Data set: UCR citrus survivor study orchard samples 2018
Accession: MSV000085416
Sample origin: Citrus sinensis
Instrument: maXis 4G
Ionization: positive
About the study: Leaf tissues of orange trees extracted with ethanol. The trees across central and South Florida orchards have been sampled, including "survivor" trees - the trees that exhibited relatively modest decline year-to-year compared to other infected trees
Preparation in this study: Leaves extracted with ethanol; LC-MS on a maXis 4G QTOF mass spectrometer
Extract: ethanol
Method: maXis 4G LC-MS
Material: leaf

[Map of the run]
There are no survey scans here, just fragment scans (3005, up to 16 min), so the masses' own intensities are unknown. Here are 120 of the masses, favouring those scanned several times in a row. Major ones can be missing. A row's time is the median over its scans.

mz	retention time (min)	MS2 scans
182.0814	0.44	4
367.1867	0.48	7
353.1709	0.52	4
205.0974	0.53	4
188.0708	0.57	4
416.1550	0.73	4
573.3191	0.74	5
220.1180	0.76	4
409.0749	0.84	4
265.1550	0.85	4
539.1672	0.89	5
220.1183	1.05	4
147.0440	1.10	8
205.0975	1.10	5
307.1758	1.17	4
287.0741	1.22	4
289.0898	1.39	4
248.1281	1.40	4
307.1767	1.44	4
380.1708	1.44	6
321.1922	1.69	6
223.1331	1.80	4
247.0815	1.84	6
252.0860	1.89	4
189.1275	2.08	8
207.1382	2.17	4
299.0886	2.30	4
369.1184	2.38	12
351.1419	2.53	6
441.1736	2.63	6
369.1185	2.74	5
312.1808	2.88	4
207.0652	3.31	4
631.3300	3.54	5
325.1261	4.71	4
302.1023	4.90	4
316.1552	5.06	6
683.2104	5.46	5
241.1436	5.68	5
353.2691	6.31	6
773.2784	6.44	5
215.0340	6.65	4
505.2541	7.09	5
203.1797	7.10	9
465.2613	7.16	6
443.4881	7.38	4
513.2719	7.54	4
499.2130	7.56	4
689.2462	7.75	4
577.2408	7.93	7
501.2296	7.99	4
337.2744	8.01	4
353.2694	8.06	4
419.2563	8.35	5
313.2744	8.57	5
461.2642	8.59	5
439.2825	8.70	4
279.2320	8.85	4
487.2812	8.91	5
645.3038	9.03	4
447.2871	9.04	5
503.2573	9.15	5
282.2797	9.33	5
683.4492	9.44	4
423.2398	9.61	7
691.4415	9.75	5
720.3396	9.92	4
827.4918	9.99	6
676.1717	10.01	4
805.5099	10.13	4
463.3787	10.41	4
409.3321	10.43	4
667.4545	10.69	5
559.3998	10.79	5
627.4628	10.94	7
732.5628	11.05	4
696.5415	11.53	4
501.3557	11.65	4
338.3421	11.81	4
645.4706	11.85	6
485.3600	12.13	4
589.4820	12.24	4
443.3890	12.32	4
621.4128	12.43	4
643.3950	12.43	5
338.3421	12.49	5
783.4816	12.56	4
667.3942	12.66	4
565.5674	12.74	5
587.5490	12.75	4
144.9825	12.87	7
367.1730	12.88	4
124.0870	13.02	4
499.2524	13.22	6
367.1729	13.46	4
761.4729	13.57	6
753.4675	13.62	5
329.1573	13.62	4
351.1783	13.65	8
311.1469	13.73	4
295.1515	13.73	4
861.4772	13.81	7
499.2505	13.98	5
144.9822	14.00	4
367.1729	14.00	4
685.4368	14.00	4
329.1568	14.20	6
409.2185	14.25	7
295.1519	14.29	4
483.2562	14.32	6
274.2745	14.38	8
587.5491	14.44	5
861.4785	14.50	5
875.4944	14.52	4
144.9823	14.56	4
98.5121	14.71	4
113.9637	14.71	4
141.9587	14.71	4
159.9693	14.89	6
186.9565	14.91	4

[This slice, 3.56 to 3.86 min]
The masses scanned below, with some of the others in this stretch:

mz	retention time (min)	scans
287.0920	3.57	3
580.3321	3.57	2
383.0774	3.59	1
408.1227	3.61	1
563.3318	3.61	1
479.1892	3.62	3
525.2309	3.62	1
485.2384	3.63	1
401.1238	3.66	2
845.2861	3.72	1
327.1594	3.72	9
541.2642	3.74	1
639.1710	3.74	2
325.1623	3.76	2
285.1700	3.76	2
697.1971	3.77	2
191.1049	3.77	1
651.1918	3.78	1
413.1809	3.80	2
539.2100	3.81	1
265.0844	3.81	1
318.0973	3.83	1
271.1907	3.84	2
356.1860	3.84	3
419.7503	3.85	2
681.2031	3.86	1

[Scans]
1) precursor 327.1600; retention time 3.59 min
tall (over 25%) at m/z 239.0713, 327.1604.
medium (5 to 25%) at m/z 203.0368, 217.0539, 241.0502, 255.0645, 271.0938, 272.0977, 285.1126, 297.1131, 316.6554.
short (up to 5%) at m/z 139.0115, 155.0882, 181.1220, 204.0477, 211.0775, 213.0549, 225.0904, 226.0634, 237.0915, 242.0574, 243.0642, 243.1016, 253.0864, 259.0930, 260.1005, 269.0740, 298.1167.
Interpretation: Ion C20H23O4+, likely [M+H]+ of C20H22O4; structure open.

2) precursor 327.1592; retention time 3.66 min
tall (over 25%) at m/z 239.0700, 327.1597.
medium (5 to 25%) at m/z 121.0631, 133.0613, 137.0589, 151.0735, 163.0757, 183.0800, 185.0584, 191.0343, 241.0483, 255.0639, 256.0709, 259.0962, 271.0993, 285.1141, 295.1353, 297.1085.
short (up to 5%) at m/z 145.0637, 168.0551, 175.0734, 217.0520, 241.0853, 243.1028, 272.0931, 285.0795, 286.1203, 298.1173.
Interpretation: Ion C20H23O4+, likely [M+H]+ of C20H22O4; structure open.

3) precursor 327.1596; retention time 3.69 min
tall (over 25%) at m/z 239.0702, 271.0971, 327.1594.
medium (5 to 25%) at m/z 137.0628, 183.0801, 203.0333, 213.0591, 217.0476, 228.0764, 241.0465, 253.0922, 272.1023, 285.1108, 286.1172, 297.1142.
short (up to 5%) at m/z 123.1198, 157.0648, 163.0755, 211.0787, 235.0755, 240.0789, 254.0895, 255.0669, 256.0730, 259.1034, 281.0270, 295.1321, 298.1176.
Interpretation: Composition C20H23O4+; not identified further. A better scan would help confirm this.

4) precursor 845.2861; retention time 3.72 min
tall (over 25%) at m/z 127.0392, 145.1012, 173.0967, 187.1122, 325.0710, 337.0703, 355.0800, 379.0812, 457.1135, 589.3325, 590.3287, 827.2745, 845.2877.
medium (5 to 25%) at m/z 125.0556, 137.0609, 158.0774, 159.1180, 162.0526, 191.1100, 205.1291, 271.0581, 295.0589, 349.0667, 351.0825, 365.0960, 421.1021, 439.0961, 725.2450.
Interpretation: Neutral losses: H2O to 827.2745. Low-mass fragments fit 145.1012 C11H13+, 127.0392 C6H7O3+. No confident formula. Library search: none.

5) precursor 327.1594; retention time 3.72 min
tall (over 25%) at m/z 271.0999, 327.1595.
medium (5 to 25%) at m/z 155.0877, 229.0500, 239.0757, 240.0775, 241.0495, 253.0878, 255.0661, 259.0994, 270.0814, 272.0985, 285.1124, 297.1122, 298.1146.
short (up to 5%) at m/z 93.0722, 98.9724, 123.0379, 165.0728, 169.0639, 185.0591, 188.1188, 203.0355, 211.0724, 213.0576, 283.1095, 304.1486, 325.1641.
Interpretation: Composition C20H23O4+; not identified further. A better scan would help confirm this.

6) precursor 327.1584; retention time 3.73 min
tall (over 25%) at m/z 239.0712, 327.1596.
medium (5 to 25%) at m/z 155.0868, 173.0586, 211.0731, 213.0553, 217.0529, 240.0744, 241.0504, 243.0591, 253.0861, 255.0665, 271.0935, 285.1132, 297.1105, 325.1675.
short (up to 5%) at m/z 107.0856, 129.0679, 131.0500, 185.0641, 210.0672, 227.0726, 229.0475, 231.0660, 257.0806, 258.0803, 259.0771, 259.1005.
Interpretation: Composition C20H23O4+; not identified further. A better scan would help confirm this.

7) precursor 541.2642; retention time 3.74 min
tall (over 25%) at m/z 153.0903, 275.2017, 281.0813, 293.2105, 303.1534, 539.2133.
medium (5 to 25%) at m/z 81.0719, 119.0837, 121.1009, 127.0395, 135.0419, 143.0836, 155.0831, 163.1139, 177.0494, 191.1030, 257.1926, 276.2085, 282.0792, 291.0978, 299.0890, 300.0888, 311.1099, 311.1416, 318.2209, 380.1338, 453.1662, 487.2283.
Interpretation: Best ion formula, uncertain: C27H41O11+. A better scan would help confirm this.

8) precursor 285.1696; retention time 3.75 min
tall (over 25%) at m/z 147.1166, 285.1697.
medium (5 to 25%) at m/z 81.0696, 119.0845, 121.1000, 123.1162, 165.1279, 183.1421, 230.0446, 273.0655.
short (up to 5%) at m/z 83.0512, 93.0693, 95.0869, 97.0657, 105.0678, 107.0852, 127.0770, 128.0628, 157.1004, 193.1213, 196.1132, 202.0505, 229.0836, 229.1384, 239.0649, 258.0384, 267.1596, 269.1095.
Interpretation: Composition C15H25O5+; not identified further. Confidence 0.99.
Chance of each structure for C15H24O5 [M+H]+: 15% CC(=O)OCCC(=O)C1(C)CC(OC(C)=O)CC1(C)C; 14% CC(=O)OCCC12OC1(C)CC(OC(C)=O)CC2(C)C; 71% something else
Peak formulas, by exact mass: 81.0696 C6H9+; 93.0693 C7H9+; 97.0657 C6H9O+; 107.0852 C8H11+; 123.1162 C9H15+; 147.1166 C11H15+; 157.1004 C12H13+; 165.1279 C11H17O+; 193.1213 C12H17O2+ (loss of C3H8O3); 267.1596 C15H23O4+ (loss of H2O); 285.1697 C15H25O5+ (precursor)

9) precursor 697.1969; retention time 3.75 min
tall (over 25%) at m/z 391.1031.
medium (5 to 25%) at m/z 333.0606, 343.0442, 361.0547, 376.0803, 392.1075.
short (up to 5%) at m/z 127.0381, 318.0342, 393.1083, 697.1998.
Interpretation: Ion C31H37O18+, likely [M+H]+ of C31H36O18; structure open. Confidence 0.97.
Chance of each structure for C31H36O18 [M+H]+: 26% COc1cc(-c2oc3c(OC)c(O)c(OC)c(OC)c3c(=O)c2OC2OC(COC(=O)CC(C)(O)CC(=O)O)C(O)C(O)C2O)ccc1O; 74% something else
Peak formulas, by exact mass: 127.0381 C6H7O3+; 333.0606 C16H13O8+; 343.0442 C17H11O8+; 361.0547 C17H13O9+; 391.1031 C19H19O9+; 697.1998 C31H37O18+ (precursor)

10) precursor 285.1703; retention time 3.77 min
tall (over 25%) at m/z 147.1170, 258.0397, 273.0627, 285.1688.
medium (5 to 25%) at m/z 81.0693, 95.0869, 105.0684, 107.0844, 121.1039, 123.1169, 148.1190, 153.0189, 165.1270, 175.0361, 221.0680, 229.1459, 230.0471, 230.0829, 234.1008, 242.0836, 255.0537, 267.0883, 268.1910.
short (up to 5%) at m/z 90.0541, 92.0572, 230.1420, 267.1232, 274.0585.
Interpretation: Composition C15H25O5+; not identified further. A better scan would help confirm this. Some main peaks are unassigned, so the spectrum may be mixed.

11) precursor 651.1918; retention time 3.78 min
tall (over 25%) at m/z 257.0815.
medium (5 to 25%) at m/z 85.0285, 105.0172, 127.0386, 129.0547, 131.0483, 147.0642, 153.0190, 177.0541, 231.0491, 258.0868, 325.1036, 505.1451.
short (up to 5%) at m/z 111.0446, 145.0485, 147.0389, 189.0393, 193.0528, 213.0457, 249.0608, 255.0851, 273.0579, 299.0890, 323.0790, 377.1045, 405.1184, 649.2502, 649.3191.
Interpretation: Best ion formula, uncertain: C30H35O16+. A better scan would help confirm this. Confidence 0.87.
Peak formulas, by exact mass: 85.0285 C4H5O2+; 105.0172 C3H5O4+; 127.0386 C6H7O3+; 129.0547 C6H9O3+; 131.0483 C9H7O+; 147.0642 C6H11O4+; 153.0190 C7H5O4+; 177.0541 C10H9O3+; 231.0491 C9H11O7+; 257.0815 C15H13O4+; 405.1184 C20H21O9+

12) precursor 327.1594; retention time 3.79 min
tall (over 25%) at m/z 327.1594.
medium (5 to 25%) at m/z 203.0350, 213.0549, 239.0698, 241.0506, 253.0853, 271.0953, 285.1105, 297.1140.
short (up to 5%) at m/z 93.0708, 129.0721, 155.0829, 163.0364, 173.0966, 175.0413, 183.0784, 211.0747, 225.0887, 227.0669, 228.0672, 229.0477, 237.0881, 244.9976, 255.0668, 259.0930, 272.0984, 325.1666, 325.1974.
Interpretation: Composition C20H23O4+; not identified further. A better scan would help confirm this.

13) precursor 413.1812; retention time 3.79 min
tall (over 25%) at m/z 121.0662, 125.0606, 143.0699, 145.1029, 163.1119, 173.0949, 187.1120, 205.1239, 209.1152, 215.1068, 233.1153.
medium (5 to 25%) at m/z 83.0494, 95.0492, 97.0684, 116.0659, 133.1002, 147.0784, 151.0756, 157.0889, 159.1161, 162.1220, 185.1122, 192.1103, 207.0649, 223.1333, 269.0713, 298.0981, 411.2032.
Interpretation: Best ion formula, uncertain: C20H29O9+.

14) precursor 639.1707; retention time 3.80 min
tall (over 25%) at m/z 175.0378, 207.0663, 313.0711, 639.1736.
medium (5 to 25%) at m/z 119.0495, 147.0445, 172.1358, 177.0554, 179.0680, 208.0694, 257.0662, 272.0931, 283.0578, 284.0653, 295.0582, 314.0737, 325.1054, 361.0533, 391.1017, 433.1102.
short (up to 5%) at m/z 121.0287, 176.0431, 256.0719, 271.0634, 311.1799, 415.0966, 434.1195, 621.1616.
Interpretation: Best ion formula, uncertain: C32H31O14+. A better scan would help confirm this.

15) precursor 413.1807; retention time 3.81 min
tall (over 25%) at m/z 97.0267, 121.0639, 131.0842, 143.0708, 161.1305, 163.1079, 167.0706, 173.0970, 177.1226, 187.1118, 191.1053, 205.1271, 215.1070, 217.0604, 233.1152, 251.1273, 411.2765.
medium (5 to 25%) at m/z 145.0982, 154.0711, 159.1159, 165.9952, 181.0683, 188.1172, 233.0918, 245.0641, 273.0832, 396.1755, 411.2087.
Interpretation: Composition C20H29O9+; not identified further.

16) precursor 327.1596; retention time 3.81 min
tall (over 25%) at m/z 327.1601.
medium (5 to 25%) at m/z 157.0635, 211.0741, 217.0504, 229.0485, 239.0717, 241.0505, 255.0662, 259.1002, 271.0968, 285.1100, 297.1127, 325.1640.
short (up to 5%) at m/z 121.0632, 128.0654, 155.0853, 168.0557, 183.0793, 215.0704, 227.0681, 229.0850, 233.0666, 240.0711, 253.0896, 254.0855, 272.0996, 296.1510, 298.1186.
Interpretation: Composition C20H23O4+; not identified further. A better scan would help confirm this.

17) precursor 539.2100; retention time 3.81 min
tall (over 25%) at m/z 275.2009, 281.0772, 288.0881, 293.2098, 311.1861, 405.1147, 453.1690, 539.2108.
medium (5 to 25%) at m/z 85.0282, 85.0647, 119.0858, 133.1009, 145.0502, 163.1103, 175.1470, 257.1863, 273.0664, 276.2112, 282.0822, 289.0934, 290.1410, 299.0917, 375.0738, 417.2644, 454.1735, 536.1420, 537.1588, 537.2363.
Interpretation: Low-mass fragments fit 133.1009 C10H13+, 119.0858 C9H11+, 85.0647 C5H9O+, 85.0282 C4H5O2+. No confident formula. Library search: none.

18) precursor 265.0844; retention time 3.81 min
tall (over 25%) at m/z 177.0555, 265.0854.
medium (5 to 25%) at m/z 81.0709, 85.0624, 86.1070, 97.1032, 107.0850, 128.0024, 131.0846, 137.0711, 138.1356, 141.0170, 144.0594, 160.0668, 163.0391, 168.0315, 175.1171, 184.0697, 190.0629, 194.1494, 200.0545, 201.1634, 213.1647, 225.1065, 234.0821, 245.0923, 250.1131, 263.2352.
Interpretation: Low-mass fragments fit 137.0711 C7H9N2O+, 107.0850 C8H11+. No confident formula. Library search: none.

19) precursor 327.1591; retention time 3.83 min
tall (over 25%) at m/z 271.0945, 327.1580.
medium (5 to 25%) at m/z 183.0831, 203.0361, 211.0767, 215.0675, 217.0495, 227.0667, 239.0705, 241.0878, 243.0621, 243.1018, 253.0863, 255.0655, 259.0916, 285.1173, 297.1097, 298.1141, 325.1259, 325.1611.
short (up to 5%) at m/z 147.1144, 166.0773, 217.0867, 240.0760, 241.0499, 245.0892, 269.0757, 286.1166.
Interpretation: Composition C20H23O4+; not identified further. A better scan would help confirm this.

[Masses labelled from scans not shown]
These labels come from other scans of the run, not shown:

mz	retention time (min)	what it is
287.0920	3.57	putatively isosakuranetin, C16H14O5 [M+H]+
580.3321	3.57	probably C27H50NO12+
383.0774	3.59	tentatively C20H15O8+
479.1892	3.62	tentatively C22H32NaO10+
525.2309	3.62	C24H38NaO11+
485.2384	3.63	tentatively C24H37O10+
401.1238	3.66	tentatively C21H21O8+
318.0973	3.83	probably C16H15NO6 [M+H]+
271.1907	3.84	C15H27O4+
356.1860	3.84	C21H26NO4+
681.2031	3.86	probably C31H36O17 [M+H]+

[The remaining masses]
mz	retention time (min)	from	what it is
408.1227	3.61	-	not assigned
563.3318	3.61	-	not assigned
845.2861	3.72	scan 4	not assigned
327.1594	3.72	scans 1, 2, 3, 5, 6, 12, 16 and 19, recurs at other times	probably C20H22O4 [M+H]+ (perhaps background, or a peak's tail)
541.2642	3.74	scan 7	tentatively C27H41O11+
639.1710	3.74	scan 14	tentatively C32H31O14+
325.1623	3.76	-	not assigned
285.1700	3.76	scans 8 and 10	C15H25O5+
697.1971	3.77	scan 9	probably C31H36O18 [M+H]+
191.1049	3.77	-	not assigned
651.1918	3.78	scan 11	tentatively C30H35O16+
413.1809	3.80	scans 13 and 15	tentatively C20H29O9+
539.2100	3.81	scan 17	not assigned
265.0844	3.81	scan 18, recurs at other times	not assigned (perhaps background, or a peak's tail)
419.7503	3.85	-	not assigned